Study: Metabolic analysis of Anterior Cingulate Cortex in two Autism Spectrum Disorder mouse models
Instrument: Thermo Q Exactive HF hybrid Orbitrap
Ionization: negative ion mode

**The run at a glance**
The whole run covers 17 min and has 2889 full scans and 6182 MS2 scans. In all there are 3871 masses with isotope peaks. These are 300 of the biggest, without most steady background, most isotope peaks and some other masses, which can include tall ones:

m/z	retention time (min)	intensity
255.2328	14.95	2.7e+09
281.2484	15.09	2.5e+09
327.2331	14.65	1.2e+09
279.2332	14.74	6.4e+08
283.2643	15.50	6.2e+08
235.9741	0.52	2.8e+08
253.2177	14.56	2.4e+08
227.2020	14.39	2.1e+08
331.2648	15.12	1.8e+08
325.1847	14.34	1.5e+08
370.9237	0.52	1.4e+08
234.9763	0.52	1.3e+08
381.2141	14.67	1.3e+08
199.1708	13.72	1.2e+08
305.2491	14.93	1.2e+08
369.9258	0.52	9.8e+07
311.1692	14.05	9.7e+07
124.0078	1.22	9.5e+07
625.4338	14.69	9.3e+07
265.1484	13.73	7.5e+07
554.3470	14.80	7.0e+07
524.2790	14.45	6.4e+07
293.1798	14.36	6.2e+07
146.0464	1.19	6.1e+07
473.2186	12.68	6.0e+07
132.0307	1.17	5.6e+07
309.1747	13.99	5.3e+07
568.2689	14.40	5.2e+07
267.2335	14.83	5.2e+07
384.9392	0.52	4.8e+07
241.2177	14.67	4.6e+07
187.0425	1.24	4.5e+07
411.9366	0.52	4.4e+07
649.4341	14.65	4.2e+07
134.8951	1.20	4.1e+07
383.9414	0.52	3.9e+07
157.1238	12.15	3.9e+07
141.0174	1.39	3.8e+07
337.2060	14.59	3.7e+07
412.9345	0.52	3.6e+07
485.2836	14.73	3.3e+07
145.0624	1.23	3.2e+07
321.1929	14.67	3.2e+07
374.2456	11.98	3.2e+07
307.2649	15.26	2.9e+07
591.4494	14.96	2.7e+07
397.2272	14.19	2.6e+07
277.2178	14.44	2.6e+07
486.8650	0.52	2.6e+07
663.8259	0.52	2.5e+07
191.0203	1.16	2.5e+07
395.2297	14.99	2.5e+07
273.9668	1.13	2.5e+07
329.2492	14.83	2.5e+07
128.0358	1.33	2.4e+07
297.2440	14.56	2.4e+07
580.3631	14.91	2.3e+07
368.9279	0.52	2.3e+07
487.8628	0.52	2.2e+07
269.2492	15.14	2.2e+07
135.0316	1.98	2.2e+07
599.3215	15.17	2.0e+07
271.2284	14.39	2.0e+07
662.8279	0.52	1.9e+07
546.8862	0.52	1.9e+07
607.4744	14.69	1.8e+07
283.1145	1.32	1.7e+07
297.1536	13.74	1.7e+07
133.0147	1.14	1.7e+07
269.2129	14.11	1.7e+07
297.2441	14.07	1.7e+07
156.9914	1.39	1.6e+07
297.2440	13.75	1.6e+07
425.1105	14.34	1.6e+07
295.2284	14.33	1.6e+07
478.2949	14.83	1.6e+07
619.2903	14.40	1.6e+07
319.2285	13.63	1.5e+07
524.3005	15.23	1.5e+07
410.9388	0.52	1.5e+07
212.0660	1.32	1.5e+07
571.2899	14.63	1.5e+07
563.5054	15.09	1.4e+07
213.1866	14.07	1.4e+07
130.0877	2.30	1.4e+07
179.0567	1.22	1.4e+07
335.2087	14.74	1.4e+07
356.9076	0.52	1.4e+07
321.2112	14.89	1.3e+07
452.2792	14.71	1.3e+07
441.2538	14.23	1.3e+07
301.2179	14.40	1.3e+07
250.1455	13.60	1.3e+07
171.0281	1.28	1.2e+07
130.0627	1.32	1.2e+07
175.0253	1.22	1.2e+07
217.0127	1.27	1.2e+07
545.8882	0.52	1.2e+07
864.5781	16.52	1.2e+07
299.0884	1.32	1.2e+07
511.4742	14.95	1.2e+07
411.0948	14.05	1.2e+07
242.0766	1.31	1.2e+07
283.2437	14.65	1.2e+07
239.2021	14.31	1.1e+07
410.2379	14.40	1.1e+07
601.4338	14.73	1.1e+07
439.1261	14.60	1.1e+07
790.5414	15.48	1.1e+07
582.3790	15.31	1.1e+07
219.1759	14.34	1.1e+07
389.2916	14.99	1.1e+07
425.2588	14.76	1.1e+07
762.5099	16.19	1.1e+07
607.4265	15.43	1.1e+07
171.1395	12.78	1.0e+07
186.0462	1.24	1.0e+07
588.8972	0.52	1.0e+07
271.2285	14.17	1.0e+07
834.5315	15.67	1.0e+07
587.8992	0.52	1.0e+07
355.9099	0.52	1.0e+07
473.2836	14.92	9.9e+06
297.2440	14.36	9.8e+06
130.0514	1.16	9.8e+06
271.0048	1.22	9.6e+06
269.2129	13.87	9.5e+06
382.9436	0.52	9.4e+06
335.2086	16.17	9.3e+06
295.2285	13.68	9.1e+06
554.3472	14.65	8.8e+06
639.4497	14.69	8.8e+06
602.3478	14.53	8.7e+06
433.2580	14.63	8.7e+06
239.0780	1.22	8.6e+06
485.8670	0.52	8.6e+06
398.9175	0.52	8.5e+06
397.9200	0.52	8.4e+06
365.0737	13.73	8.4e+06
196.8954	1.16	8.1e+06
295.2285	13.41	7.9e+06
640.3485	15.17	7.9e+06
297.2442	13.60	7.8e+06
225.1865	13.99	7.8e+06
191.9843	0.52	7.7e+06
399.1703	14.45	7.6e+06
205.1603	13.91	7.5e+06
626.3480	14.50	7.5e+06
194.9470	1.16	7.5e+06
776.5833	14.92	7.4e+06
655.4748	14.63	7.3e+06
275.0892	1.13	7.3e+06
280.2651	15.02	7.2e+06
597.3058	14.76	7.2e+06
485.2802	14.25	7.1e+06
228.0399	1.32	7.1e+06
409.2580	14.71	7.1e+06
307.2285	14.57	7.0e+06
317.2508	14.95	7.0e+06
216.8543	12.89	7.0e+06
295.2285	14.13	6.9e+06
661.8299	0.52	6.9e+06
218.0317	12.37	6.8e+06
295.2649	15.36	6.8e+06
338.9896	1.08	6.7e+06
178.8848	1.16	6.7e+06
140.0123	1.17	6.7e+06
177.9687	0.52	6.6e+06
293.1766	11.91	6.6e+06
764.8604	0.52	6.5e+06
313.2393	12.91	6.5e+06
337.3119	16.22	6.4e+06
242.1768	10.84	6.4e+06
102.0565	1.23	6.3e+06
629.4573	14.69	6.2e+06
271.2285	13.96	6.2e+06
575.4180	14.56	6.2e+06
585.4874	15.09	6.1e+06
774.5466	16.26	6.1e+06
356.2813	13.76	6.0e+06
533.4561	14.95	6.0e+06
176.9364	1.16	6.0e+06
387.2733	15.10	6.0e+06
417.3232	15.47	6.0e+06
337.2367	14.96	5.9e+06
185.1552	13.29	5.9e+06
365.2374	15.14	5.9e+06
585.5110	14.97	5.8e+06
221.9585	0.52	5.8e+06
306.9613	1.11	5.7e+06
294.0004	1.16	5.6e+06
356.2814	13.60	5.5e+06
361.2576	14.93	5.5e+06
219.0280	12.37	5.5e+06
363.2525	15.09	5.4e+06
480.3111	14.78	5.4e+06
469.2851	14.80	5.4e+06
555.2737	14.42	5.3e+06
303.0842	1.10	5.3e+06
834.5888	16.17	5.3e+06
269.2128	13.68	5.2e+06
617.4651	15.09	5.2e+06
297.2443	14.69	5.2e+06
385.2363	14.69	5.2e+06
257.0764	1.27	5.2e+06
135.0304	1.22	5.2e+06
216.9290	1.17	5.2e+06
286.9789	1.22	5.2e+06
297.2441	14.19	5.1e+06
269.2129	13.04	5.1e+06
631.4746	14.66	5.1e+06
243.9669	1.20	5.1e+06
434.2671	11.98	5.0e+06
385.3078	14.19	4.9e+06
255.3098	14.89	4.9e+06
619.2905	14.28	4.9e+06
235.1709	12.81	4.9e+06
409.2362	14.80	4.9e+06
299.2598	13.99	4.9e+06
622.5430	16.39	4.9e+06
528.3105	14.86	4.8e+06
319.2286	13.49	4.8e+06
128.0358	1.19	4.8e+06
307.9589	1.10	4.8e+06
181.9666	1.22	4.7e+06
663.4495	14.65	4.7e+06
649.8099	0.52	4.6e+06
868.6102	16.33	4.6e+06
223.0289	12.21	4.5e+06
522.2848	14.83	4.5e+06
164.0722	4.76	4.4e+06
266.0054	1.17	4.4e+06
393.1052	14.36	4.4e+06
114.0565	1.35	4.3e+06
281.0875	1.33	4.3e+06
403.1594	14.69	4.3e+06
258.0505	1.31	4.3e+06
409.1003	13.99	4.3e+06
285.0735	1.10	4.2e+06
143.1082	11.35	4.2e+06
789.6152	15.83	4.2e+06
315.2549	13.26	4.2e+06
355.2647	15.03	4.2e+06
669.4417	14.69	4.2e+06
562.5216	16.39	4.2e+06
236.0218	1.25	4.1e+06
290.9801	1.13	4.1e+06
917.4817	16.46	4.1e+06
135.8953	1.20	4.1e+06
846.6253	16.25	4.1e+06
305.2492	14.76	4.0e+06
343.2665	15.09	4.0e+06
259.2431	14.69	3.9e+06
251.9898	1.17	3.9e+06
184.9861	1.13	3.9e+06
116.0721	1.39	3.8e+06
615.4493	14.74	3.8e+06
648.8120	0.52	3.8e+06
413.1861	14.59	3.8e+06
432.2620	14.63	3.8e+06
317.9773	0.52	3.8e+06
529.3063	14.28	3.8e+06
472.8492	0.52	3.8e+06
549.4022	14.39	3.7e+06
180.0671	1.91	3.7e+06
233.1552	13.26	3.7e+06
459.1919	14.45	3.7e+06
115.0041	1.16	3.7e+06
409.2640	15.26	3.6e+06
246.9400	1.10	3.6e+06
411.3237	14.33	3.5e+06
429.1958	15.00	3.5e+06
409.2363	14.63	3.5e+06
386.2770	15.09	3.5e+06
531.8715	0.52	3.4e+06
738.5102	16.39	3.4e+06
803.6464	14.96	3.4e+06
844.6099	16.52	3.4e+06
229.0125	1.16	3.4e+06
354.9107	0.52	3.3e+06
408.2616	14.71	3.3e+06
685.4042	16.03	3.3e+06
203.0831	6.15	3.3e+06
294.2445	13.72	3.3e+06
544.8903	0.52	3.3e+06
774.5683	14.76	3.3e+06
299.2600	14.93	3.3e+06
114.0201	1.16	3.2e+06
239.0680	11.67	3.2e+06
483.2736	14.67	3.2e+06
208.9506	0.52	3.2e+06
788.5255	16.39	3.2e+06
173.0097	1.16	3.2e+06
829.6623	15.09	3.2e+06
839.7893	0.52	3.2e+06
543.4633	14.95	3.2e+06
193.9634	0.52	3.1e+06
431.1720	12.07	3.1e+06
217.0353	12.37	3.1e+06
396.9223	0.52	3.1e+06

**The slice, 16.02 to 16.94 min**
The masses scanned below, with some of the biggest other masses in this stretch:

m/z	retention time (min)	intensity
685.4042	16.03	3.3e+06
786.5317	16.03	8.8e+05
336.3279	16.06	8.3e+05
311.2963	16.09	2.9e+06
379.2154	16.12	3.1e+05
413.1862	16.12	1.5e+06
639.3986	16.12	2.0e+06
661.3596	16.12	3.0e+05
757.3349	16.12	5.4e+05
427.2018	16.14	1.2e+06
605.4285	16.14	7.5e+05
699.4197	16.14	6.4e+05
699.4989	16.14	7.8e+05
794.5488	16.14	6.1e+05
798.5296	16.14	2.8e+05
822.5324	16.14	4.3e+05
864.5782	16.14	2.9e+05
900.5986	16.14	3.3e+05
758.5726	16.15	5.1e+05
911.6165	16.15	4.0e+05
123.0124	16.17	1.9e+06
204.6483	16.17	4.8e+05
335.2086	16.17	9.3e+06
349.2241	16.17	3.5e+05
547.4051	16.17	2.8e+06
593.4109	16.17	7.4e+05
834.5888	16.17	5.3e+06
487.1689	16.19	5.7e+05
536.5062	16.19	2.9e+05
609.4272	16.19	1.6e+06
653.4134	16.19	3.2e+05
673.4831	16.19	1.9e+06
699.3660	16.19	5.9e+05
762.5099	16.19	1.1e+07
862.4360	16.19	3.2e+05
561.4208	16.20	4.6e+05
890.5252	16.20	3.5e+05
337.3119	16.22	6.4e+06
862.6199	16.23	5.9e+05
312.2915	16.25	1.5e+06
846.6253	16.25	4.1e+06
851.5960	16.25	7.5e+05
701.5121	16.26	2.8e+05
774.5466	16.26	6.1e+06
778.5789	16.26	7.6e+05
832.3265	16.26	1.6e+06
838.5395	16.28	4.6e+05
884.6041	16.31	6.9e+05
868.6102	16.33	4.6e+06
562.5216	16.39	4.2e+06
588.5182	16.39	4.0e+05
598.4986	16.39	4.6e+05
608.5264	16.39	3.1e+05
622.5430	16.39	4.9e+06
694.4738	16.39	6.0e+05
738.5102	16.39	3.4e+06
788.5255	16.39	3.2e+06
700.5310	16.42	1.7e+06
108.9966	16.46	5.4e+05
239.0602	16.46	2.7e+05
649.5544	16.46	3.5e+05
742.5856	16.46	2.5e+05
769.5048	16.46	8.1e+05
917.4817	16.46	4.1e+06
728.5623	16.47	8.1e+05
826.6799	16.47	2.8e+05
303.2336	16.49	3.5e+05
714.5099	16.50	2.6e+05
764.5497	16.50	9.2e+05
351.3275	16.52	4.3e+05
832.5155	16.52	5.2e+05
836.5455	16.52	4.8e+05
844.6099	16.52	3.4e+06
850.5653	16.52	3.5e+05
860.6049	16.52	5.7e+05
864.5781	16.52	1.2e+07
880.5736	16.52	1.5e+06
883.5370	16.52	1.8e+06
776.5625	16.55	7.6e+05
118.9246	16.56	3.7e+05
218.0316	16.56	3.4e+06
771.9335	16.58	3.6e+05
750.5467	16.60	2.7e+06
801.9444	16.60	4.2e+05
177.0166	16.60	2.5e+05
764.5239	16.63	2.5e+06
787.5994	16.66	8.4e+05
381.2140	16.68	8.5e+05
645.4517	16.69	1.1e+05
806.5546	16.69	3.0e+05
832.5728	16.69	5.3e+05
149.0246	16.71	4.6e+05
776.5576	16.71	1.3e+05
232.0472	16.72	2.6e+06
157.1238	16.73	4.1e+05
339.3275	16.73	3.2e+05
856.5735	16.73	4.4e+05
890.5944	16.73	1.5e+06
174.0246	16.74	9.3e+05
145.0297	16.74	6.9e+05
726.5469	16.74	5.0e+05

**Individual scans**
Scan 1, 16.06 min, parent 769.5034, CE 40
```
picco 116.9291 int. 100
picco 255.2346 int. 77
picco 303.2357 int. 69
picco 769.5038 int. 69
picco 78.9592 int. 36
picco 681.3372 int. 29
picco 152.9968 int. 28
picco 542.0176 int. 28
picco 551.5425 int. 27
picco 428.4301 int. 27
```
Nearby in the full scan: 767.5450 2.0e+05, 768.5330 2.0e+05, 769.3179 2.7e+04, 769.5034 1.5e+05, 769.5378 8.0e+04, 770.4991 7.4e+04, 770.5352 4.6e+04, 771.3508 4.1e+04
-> PG 16:0_20:4, C42H75O10P, [M-H]-; phosphatidylglycerol (or its isomer BMP) by its class-specific fragments. Chain lengths come from the fragments; sn-positions and double-bond positions are open.
Fragment ions:
- 769.5038: C42H74O10P- precursor
- 551.5425: C36H71O3-
- 255.2346: C16H31O2-
- 152.9968: C3H6O5P-
- 78.9592: O3P-

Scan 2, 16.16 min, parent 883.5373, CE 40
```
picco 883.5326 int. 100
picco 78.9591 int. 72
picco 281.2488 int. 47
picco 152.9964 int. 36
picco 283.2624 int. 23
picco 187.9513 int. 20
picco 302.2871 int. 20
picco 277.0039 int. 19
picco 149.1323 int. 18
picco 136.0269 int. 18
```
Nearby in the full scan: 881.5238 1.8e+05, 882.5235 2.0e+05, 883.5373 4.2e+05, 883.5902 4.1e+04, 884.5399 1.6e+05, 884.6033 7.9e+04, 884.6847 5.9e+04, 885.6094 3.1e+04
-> Likely formula C47H81O13P ([M-H]-, ion C47H80O13P-). This scan alone may not settle the call.
Fragment ions:
- 883.5326: C47H80O13P- precursor
- 281.2488: C18H33O2-
- 152.9964: C3H6O5P-
- 78.9591: O3P-

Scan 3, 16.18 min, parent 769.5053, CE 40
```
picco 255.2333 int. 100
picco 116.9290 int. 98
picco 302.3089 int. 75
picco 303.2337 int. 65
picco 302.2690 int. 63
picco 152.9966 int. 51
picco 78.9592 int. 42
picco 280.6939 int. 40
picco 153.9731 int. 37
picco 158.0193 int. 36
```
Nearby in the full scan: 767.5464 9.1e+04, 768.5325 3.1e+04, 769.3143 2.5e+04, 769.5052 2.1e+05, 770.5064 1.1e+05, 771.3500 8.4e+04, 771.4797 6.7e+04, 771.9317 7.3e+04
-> phosphatidylglycerol (or its isomer BMP); PG 16:0_20:4; C42H75O10P; [M-H]-.
Fragment ions:
- 303.2337: C20H31O2-
- 255.2333: C16H31O2-
- 152.9966: C3H6O5P-
- 78.9592: O3P-

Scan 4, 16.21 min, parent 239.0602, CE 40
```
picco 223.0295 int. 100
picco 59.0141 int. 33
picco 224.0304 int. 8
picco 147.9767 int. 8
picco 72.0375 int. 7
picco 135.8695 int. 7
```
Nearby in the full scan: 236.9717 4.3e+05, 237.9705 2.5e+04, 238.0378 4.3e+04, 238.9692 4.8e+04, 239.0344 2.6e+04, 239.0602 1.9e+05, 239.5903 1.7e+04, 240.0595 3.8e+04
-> Best ion formula, uncertain: C8H15O6S-. This scan alone may not settle the call.
Fragment ions:
- 223.0295: C7H11O6S-
- 59.0141: C2H3O2-

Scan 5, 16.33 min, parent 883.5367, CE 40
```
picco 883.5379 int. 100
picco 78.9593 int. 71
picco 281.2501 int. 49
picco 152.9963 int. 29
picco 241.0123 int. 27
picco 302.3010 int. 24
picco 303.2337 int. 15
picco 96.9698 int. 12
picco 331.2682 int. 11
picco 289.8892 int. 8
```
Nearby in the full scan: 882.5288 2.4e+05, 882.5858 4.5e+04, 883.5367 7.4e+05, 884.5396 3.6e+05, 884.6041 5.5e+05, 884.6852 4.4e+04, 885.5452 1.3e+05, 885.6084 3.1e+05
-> Fragments are those of a phosphatidylinositol. Mass fits PI 18:1_20:4, C47H81O13P, as [M-H]-.
Fragment ions:
- 883.5379: C47H80O13P- precursor
- 303.2337: C20H31O2-
- 281.2501: C18H33O2-
- 241.0123: C6H10O8P-
- 152.9963: C3H6O5P-
- 96.9698: H2O4P-
- 78.9593: O3P-

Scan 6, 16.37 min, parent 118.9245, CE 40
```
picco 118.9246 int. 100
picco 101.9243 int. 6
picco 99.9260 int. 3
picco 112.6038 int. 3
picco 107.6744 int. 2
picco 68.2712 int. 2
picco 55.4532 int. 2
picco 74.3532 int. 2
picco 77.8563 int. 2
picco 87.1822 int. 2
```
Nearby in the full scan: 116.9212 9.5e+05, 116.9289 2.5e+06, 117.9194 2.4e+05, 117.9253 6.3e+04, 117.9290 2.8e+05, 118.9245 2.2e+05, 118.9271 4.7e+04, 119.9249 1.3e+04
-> Likely inorganic or metal-containing ion. This scan alone may not settle the call.

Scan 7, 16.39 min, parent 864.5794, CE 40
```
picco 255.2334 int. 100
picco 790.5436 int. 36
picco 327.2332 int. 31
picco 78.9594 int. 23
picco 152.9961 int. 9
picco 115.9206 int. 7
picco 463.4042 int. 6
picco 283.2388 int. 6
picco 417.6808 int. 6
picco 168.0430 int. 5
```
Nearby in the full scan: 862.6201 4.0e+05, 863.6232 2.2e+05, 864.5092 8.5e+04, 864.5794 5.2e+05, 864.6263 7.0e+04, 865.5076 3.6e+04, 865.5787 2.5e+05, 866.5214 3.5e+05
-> Fragments are those of a phosphatidylcholine. Mass fits PC 16:0_22:6, C46H80NO8P, as [M+CH3COO]-.
Fragment ions:
- 790.5436: C45H77NO8P-
- 327.2332: C22H31O2-
- 255.2334: C16H31O2-
- 168.0430: C4H11NO4P-
- 152.9961: C3H6O5P-
- 78.9594: O3P-

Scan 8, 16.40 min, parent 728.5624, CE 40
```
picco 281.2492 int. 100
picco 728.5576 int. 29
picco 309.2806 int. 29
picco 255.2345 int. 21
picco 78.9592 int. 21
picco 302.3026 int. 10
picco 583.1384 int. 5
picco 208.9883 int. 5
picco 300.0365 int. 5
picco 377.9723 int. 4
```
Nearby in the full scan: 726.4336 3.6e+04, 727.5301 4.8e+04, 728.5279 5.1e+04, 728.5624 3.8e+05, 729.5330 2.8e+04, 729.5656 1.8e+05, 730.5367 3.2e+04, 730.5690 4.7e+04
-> Likely formula C41H80NO7P ([M-H]-, ion C41H79NO7P-).
Fragment ions:
- 728.5576: C41H79NO7P- precursor
- 309.2806: C20H37O2-
- 281.2492: C18H33O2-
- 255.2345: C16H31O2-
- 78.9592: O3P-

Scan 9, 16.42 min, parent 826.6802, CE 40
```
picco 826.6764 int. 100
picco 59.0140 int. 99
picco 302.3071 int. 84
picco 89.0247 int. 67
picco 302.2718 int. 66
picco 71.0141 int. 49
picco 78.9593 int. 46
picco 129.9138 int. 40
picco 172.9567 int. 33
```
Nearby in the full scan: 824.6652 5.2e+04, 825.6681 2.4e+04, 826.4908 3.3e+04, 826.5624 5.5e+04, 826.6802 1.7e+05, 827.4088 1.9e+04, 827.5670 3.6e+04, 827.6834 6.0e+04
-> A weak lead: HexCer 42:1;O3, C48H93NO9, [M-H]-.
Fragment ions:
- 826.6764: C48H92NO9- precursor
- 302.3071: C18H40NO2-
- 302.2718: C17H36NO3-
- 89.0247: C3H5O3-
- 71.0141: C3H3O2-
- 59.0140: C2H3O2-

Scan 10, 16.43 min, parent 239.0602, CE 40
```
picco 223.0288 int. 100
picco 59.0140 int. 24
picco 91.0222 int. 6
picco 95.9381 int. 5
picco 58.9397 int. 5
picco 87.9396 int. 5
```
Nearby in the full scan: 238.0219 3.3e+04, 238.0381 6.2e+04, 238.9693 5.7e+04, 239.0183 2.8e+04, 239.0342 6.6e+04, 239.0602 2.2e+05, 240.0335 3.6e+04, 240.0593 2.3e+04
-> Best ion formula, uncertain: C8H15O6S-. This scan alone may not settle the call.
Fragment ions:
- 223.0288: C7H11O6S-
- 91.0222: C3H7OS-
- 59.0140: C2H3O2-

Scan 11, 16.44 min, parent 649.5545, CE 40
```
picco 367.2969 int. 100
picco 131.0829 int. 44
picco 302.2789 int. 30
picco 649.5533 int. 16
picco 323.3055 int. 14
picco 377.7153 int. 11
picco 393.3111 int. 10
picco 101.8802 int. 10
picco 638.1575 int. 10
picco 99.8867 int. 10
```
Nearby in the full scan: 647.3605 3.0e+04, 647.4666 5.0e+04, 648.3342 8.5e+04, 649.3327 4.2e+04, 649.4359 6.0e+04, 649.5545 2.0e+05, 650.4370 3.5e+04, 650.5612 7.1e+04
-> Tentatively CCCCCCCCC=CCCCCCCCC(=O)OC(CCCCCCCC)CCCCCCC(=O)NC(CCCN)C(=O)O or a related isomer (C39H74N2O5, [M-H]-). This scan alone may not settle the call.
Fragment ions:
- 649.5533: C39H73N2O5- precursor
- 367.2969: C21H39N2O3-
- 131.0829: C5H11N2O2-
Ranked candidates for C39H74N2O5 [M-H]-:
- CCCCCCCCC=CCCCCCCCC(=O)OC(CCCCCCCC)CCCCCCC(=O)NC(CCCN)C(=O)O (0.31)
- CCCCCCCCC=CCCCCCCCC(=O)OC(CCCCCCCCCCCCC)CC(=O)NC(CCCN)C(=O)O (in silico) (0.04)
- CCCCCCC=CCCCCCCCC(=O)OC(CCCCCCCCC)CCCCCCCC(=O)NC(CCCN)C(=O)O (0.04)
- something else (0.61)

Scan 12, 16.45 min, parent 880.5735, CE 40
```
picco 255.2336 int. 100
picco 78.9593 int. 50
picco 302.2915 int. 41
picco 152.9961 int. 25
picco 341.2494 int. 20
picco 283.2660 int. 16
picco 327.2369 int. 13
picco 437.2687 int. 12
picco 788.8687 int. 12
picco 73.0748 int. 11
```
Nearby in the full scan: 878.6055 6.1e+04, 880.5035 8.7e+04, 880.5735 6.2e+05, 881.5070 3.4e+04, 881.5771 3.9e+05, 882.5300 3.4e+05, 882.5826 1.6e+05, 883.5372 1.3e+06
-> Best ion formula, uncertain: C48H83NO11P-. This scan alone may not settle the call.
Fragment ions:
- 437.2687: C21H42O7P-
- 341.2494: C23H33O2-
- 283.2660: C18H35O2-
- 255.2336: C16H31O2-
- 152.9961: C3H6O5P-
- 78.9593: O3P-

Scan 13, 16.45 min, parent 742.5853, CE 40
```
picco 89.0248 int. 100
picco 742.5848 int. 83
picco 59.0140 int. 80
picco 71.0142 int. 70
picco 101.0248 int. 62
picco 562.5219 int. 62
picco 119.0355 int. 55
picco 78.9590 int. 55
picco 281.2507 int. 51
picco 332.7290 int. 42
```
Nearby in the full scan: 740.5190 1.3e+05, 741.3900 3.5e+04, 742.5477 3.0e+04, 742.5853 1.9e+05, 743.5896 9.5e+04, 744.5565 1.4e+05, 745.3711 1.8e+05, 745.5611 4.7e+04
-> Likely formula C42H81NO9 ([M-H]-, ion C42H80NO9-).
Fragment ions:
- 742.5848: C42H80NO9- precursor
- 562.5219: C36H68NO3-
- 119.0355: C4H7O4-
- 101.0248: C4H5O3-
- 89.0248: C3H5O3-
- 71.0142: C3H3O2-
- 59.0140: C2H3O2-

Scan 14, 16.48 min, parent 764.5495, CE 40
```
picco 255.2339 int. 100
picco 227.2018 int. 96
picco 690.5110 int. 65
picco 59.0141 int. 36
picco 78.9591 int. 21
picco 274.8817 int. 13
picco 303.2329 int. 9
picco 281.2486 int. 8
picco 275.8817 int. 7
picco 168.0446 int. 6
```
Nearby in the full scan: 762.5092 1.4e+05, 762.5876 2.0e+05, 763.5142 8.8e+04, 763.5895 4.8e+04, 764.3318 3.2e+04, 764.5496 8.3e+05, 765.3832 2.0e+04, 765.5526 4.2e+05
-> Lipid: PC 14:0_16:0 (C38H76NO8P, [M+CH3COO]-).
Fragment ions:
- 690.5110: C37H73NO8P-
- 303.2329: C20H31O2-
- 281.2486: C18H33O2-
- 255.2339: C16H31O2-
- 227.2018: C14H27O2-
- 78.9591: O3P-
- 59.0141: C2H3O2-

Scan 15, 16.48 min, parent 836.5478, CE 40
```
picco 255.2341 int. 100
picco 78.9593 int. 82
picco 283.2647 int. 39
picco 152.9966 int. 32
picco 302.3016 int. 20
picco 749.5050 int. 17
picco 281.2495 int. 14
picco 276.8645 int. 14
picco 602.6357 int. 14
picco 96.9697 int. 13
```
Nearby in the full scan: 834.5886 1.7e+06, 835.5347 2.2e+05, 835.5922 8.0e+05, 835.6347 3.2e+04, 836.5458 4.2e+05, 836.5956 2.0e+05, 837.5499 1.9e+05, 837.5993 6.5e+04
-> Ion formula C46H79NO10P-; adduct and structure open.
Fragment ions:
- 283.2647: C18H35O2-
- 281.2495: C18H33O2-
- 255.2341: C16H31O2-
- 152.9966: C3H6O5P-
- 96.9697: H2O4P-
- 78.9593: O3P-

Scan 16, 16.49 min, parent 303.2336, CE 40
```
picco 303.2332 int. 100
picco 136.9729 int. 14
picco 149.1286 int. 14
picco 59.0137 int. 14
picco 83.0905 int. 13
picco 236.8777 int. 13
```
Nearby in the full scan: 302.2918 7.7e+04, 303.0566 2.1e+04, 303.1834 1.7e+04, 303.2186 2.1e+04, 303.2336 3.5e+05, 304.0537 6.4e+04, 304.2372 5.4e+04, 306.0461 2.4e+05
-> Best ion formula, uncertain: C20H31O2-. Possibly formed in the source.

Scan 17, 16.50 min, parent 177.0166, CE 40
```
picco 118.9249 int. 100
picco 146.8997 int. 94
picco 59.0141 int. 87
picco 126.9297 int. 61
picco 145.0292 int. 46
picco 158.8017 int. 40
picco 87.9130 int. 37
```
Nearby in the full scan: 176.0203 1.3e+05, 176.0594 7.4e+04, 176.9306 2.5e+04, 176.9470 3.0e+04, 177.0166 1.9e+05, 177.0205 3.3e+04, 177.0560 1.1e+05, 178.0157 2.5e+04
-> Likely inorganic or metal-containing ion. The spectrum may be mixed.

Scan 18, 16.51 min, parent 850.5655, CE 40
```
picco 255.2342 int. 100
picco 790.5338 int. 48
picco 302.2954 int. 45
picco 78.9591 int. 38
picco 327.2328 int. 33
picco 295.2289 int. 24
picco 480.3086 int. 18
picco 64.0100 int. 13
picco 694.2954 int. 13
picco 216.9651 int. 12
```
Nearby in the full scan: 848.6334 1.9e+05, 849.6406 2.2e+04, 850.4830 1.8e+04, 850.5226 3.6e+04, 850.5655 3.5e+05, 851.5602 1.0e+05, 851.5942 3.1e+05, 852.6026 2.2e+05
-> Elutes with scan 7, and the two masses fit one molecule, C46H80NO8P, as [M+CH3COO]- there and [M+HCOO]- here. Likely the lipid PC 38:6 (C46H80NO8P, [M+HCOO]-).
Fragment ions:
- 327.2328: C22H31O2-
- 295.2289: C18H31O3-
- 255.2342: C16H31O2-
- 78.9591: O3P-

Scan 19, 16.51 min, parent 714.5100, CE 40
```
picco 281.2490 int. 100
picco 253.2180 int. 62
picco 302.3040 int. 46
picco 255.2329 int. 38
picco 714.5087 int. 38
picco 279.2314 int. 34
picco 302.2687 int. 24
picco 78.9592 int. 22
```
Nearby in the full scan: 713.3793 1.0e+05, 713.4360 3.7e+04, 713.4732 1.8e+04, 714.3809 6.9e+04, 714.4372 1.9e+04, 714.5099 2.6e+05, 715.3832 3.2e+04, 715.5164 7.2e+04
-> Likely formula C39H74NO8P ([M-H]-, ion C39H73NO8P-). Likely class: Glycerophospholipids.
Fragment ions:
- 714.5087: C39H73NO8P- precursor
- 281.2490: C18H33O2-
- 255.2329: C16H31O2-
- 253.2180: C16H29O2-
- 78.9592: O3P-

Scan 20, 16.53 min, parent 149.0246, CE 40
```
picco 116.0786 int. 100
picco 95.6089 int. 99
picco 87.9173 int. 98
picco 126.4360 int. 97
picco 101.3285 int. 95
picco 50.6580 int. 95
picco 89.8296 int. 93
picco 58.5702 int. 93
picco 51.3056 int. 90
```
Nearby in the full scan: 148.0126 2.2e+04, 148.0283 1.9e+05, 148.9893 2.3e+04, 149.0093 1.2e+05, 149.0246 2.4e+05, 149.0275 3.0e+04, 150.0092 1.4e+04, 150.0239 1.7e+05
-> Best ion formula, uncertain: C8H5O3-. This scan alone may not settle the call. Some main peaks are unassigned, so the spectrum may be mixed.

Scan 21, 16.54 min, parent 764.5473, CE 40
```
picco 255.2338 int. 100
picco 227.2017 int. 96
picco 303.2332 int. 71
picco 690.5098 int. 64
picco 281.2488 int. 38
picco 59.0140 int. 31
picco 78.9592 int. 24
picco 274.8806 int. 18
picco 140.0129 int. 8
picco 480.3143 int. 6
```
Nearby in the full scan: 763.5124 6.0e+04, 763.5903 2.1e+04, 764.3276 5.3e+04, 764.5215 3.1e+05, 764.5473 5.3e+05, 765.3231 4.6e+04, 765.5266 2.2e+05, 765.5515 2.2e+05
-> Fragments are those of a phosphatidylcholine. Mass fits PC 14:0_16:0, C38H76NO8P, as [M+CH3COO]-.
Fragment ions:
- 690.5098: C37H73NO8P-
- 303.2332: C20H31O2-
- 281.2488: C18H33O2-
- 255.2338: C16H31O2-
- 227.2017: C14H27O2-
- 140.0129: C2H7NO4P-
- 78.9592: O3P-
- 59.0140: C2H3O2-

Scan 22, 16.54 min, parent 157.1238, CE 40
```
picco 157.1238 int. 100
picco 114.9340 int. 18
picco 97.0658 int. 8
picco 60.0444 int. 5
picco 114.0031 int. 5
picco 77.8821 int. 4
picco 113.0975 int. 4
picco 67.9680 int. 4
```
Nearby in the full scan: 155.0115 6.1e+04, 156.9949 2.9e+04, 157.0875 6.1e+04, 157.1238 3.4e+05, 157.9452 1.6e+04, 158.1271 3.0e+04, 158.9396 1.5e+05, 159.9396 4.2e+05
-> Likely formula C9H18O2 ([M-H]-, ion C9H17O2-).

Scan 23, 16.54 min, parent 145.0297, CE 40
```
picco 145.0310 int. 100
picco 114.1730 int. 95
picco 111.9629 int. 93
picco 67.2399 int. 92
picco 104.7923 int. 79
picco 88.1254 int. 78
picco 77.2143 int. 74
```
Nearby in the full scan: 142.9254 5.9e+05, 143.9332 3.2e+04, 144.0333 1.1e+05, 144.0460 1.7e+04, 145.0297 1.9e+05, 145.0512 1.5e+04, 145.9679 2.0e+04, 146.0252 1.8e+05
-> Best ion formula, uncertain: C9H5O2-. This scan alone may not settle the call. Some main peaks are unassigned, so the spectrum may be mixed.

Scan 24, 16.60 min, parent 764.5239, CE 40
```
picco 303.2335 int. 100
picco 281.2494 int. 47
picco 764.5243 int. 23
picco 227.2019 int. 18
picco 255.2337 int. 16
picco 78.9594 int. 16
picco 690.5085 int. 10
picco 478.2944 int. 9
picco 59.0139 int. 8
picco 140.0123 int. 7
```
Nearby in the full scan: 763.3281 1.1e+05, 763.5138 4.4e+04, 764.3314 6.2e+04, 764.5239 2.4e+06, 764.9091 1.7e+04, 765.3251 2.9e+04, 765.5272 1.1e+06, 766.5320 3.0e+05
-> Lipid: PE 18:1_20:4 (C43H76NO8P, [M-H]-).
Fragment ions:
- 764.5243: C43H75NO8P- precursor
- 478.2944: C23H45NO7P-
- 303.2335: C20H31O2-
- 281.2494: C18H33O2-
- 255.2337: C16H31O2-
- 227.2019: C14H27O2-
- 140.0123: C2H7NO4P-
- 78.9594: O3P-
- 59.0139: C2H3O2-

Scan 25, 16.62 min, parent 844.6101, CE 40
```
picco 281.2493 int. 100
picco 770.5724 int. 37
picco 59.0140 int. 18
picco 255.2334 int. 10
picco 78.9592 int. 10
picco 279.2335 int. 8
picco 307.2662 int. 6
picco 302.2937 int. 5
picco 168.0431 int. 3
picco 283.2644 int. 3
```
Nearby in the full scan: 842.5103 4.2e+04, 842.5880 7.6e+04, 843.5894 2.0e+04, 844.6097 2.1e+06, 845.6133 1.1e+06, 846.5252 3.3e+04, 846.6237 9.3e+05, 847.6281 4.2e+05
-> PC 18:1_18:1, C44H84NO8P, [M+CH3COO]-; phosphatidylcholine by its class-specific fragments. Double-bond positions are not determined.
Fragment ions:
- 770.5724: C43H81NO8P-
- 281.2493: C18H33O2-
- 279.2335: C18H31O2-
- 255.2334: C16H31O2-
- 78.9592: O3P-
- 59.0140: C2H3O2-

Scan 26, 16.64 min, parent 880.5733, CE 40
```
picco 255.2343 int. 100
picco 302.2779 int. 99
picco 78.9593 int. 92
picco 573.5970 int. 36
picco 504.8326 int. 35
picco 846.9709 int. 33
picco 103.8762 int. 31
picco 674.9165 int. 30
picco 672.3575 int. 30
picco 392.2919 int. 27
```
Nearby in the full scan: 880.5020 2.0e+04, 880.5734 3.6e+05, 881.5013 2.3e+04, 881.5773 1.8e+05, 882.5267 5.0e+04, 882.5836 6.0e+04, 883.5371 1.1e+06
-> Best ion formula, uncertain: C48H83NO11P-.

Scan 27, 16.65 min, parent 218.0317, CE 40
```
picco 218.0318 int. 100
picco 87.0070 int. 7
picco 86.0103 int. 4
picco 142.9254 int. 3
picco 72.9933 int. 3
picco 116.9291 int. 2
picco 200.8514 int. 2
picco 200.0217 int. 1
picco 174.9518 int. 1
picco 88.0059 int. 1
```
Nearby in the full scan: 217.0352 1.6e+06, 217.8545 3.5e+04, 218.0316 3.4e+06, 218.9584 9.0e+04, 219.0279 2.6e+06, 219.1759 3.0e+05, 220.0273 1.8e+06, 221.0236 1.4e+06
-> Likely inorganic or metal-containing ion. This scan alone may not settle the call.

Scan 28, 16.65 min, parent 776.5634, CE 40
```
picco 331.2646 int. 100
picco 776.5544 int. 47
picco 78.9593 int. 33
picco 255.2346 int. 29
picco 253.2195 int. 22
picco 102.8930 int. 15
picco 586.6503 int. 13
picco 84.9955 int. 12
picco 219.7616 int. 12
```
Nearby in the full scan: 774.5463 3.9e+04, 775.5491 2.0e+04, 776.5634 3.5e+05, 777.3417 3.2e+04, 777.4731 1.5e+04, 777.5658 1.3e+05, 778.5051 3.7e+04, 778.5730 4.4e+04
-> A weak lead: PE O-40:6, C45H80NO7P, [M-H]-. This scan alone may not settle the call.
Fragment ions:
- 776.5544: C45H79NO7P- precursor
- 331.2646: C22H35O2-
- 255.2346: C16H31O2-
- 78.9593: O3P-

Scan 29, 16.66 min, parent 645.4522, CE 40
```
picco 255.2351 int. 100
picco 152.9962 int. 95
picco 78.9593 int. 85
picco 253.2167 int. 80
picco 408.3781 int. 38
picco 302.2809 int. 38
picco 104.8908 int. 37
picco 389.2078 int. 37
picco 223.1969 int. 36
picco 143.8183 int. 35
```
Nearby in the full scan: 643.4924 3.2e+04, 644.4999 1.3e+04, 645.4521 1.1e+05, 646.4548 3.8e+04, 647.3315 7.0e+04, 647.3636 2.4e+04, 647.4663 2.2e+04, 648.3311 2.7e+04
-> Fragments are those of a phosphatidic acid. Mass fits PA 16:0_16:1, C35H67O8P, as [M-H]-.
Fragment ions:
- 152.9962: C3H6O5P-
- 78.9593: O3P-

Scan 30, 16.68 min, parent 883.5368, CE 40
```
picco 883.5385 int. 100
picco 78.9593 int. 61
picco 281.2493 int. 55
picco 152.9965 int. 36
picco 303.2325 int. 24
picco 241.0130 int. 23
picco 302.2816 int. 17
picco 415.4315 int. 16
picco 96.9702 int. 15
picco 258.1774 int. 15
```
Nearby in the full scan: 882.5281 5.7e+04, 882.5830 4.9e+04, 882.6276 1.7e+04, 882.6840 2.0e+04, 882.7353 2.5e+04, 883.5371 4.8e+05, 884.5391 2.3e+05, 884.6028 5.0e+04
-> Level 3: PI 18:1_20:4 | C47H81O13P | [M-H]-.
Fragment ions:
- 883.5385: C47H80O13P- precursor
- 415.4315: C30H55-
- 281.2493: C18H33O2-
- 241.0130: C6H10O8P-
- 152.9965: C3H6O5P-
- 96.9702: H2O4P-
- 78.9593: O3P-

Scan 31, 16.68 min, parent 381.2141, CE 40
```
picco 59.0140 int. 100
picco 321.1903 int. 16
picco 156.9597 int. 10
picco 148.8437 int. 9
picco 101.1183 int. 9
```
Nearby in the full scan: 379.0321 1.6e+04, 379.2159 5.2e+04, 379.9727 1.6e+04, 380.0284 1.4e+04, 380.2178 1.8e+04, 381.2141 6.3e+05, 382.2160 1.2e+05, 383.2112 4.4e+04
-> Best ion formula, uncertain: C17H33O9-.
Fragment ions:
- 59.0140: C2H3O2-

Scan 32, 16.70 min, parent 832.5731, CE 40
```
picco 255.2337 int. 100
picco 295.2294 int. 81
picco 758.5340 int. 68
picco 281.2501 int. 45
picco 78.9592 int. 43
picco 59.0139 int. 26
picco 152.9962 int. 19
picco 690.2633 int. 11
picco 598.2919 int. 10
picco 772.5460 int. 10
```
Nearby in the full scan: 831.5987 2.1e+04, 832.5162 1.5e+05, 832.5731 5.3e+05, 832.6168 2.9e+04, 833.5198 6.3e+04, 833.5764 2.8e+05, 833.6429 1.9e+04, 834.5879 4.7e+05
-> [M+CH3COO]- of C42H80NO9P. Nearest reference: PC 34:2;O; the fit is partial.
Fragment ions:
- 758.5340: C41H77NO9P-
- 295.2294: C18H31O3-
- 281.2501: C18H33O2-
- 255.2337: C16H31O2-
- 152.9962: C3H6O5P-

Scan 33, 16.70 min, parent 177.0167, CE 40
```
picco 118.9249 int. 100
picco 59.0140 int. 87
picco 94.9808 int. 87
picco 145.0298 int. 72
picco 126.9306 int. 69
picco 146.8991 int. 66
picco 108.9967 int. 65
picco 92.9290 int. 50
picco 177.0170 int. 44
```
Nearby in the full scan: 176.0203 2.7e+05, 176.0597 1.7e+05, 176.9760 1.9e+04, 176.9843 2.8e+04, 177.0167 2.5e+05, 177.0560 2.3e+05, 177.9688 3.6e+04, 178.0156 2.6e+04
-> Likely inorganic or metal-containing ion. The spectrum may be mixed.

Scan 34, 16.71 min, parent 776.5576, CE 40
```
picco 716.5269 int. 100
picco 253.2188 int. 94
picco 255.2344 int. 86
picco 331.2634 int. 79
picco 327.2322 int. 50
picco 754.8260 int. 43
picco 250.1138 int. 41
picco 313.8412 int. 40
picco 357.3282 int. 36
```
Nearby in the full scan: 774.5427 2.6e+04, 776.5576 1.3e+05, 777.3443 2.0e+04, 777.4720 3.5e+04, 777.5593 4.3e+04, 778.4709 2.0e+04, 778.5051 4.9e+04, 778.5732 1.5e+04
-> Best ion formula, uncertain: C43H80NNaO7P-. This ion alone may not settle the call.
Fragment ions:
- 331.2634: C20H36NaO2-
- 255.2344: C16H31O2-
- 253.2188: C16H29O2-

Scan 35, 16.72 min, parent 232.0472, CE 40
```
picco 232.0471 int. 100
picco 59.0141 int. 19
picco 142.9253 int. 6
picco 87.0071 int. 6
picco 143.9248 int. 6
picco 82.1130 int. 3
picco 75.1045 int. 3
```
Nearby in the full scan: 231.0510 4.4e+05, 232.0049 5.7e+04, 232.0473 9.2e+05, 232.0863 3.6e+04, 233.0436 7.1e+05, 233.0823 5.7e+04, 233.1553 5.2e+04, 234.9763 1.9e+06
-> Best ion formula, uncertain: C8H10NO7-. This scan alone may not settle the call.

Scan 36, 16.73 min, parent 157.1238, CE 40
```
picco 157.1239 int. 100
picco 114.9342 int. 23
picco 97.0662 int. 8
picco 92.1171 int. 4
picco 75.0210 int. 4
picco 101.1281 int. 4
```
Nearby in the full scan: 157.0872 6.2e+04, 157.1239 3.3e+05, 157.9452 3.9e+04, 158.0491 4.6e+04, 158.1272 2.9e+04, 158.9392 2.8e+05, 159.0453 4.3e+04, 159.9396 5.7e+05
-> Likely formula C9H18O2 ([M-H]-, ion C9H17O2-).

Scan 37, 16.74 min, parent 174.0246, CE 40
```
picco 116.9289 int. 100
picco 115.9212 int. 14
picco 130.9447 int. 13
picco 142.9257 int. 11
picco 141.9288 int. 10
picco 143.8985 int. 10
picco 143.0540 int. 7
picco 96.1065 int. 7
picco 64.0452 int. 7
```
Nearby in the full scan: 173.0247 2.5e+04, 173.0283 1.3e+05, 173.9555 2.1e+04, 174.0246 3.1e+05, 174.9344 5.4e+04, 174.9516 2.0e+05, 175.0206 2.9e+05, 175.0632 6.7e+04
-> Likely inorganic or metal-containing ion.

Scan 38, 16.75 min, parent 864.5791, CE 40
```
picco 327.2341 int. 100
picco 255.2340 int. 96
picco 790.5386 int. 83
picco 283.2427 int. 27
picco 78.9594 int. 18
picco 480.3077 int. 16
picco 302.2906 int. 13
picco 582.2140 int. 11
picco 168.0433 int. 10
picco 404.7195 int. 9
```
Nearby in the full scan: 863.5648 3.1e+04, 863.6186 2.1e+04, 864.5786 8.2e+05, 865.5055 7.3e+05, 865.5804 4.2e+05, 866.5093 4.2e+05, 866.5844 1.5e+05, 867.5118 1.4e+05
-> phosphatidylcholine; PC 16:0_22:6; C46H80NO8P; [M+CH3COO]-.
Fragment ions:
- 327.2341: C22H31O2-
- 255.2340: C16H31O2-
- 168.0433: C4H11NO4P-
- 78.9594: O3P-

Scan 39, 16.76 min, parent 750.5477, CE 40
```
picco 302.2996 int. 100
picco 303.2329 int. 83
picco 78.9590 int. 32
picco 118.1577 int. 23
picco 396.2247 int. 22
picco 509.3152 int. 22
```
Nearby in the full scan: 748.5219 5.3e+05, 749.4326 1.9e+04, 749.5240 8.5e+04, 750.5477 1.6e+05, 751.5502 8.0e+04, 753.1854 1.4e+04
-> Likely formula C43H78NO7P ([M-H]-, ion C43H77NO7P-). Likely class: Glycerophospholipids. This scan alone may not settle the call.
Fragment ions:
- 303.2329: C20H31O2-
- 78.9590: O3P-

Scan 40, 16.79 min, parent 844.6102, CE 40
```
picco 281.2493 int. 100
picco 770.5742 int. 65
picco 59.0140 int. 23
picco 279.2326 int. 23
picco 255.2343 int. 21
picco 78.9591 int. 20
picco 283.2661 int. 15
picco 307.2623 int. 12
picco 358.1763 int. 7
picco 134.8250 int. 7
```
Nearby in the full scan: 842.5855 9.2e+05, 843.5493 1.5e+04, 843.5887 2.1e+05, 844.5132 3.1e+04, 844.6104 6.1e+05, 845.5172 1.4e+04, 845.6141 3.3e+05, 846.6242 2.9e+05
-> phosphatidylcholine; PC 18:1_18:1; C44H84NO8P; [M+CH3COO]-. Chain lengths come from the fragments; sn-positions and double-bond positions are open.
Fragment ions:
- 770.5742: C43H81NO8P-
- 281.2493: C18H33O2-
- 255.2343: C16H31O2-
- 78.9591: O3P-
- 59.0140: C2H3O2-

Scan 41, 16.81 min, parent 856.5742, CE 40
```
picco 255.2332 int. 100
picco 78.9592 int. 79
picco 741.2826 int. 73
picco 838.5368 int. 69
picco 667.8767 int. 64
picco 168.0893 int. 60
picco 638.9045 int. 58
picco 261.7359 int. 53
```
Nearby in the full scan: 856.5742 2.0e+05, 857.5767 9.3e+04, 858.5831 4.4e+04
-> Best ion formula, uncertain: C46H83NO11P-. This scan alone may not settle the call.

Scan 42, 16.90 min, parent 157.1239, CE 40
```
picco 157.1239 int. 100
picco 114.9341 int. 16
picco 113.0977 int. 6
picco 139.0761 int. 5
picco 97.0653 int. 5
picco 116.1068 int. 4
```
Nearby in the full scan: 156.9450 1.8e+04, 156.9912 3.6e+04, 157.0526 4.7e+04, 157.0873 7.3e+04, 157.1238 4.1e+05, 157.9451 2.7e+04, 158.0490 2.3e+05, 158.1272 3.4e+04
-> Likely formula C9H18O2 ([M-H]-, ion C9H17O2-).

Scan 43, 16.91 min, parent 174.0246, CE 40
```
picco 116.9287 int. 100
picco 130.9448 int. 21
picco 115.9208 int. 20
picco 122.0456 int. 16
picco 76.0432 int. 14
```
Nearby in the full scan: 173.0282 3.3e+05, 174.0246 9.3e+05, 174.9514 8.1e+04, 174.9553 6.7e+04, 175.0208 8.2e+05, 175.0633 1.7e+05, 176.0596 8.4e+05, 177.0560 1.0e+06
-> Likely inorganic or metal-containing ion.

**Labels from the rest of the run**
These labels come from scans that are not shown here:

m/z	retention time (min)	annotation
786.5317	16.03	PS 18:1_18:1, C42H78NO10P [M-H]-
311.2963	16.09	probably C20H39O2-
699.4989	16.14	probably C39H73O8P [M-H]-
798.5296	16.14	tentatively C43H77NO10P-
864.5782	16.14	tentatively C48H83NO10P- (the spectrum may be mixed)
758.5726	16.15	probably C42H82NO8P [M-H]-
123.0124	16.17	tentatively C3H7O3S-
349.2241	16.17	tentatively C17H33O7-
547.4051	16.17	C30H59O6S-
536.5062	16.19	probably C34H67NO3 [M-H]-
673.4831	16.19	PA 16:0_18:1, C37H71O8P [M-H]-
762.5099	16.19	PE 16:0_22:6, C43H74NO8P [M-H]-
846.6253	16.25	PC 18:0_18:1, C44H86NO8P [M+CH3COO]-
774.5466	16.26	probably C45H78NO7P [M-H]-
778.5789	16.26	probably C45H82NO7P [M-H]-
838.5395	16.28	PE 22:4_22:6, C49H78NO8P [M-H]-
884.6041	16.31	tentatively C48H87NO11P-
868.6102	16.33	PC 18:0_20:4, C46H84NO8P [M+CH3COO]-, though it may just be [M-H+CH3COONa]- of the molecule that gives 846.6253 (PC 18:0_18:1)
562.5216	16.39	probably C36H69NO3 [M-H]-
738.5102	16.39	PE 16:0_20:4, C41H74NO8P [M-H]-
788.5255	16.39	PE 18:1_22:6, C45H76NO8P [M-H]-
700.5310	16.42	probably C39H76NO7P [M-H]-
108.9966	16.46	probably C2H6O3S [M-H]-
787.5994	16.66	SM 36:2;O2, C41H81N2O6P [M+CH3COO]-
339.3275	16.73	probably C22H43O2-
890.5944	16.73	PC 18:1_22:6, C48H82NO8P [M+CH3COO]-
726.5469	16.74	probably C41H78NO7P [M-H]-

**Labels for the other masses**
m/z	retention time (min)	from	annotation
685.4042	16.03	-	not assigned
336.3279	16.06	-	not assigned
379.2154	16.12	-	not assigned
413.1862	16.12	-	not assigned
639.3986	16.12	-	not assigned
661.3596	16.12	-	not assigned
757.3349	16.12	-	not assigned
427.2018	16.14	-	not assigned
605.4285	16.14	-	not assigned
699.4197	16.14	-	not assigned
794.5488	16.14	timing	probably [M+Cl]- of the molecule that gives 758.5726 (C42H82NO8P)
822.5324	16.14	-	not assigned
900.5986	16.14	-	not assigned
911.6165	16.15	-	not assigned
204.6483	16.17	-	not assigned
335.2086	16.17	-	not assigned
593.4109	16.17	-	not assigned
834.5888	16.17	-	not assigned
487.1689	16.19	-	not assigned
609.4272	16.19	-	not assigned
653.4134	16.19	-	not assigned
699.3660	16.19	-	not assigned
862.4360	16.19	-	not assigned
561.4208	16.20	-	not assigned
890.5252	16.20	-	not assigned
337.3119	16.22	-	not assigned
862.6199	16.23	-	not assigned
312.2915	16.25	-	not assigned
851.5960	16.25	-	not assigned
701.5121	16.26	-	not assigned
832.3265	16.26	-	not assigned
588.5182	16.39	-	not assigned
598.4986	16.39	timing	probably [M+Cl]- of the molecule that gives 562.5216 (C36H69NO3)
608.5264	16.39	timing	probably [M+HCOO]- of the molecule that gives 562.5216 (C36H69NO3)
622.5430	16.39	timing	probably [M+CH3COO]- of the molecule that gives 562.5216 (C36H69NO3)
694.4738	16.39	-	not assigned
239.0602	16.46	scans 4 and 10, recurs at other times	tentatively C8H15O6S- (perhaps background, or a peak's tail)
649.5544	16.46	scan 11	tentatively CCCCCCCCC=CCCCCCCCC(=O)OC(CCCCCCCC)CCCCCCC(=O)NC(CCCN)C(=O)O or an isomer, C39H74N2O5 [M-H]-
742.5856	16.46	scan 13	probably C42H81NO9 [M-H]-
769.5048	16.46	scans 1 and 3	PG 16:0_20:4 or its isomer BMP, C42H75O10P [M-H]-
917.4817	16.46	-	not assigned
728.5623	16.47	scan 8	probably C41H80NO7P [M-H]-
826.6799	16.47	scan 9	tentatively HexCer 42:1;O3, C48H93NO9 [M-H]-
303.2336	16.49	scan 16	tentatively C20H31O2-
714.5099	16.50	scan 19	probably C39H74NO8P [M-H]-
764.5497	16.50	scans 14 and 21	PC 14:0_16:0, C38H76NO8P [M+CH3COO]-
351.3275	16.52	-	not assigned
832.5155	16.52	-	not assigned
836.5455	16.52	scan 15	C46H79NO10P-
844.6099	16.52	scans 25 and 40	PC 18:1_18:1, C44H84NO8P [M+CH3COO]-
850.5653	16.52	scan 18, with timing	probably [M+HCOO]- of the molecule that gives 864.5781 (PC 16:0_22:6)
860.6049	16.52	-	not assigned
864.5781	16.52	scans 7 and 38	PC 16:0_22:6, C46H80NO8P [M+CH3COO]-
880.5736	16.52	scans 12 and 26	tentatively C48H83NO11P-
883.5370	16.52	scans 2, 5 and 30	PI 18:1_20:4, C47H81O13P [M-H]-
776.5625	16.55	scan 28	tentatively PE O-40:6, C45H80NO7P [M-H]-
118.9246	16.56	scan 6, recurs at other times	probably an inorganic or metal-containing ion (perhaps background, or a peak's tail)
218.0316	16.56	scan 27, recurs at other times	probably an inorganic or metal-containing ion (perhaps background, or a peak's tail)
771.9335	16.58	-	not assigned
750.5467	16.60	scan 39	probably C43H78NO7P [M-H]-
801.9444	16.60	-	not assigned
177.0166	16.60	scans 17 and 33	probably an inorganic or metal-containing ion
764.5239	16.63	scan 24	PE 18:1_20:4, C43H76NO8P [M-H]-
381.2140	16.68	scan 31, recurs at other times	tentatively C17H33O9- (perhaps background, or a peak's tail)
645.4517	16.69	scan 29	PA 16:0_16:1, C35H67O8P [M-H]-
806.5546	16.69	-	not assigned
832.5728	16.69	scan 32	tentatively PC 34:2;O or an isomer, C42H80NO9P [M+CH3COO]-
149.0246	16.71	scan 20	tentatively C8H5O3- (the spectrum may be mixed)
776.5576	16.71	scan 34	tentatively C43H80NNaO7P-
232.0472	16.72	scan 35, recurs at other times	tentatively C8H10NO7- (perhaps background, or a peak's tail)
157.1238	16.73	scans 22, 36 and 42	probably C9H18O2 [M-H]-
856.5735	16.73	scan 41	tentatively C46H83NO11P-
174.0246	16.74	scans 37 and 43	probably an inorganic or metal-containing ion
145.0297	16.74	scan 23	tentatively C9H5O2- (the spectrum may be mixed)

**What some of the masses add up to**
- At 16.15 min, 2 masses probably come from one molecule, C42H82NO8P: 758.5726 [M-H]- and 794.5488 [M+Cl]-.
- At 16.39 min, 4 masses probably come from one molecule, C36H69NO3: 562.5216 [M-H]-, 608.5264 [M+HCOO]-, 622.5430 [M+CH3COO]- and 598.4986 [M+Cl]-.
- At 16.52 min, 2 masses probably come from one molecule, PC 16:0_22:6 (C46H80NO8P): 864.5781 [M+CH3COO]- and 850.5653 [M+HCOO]-.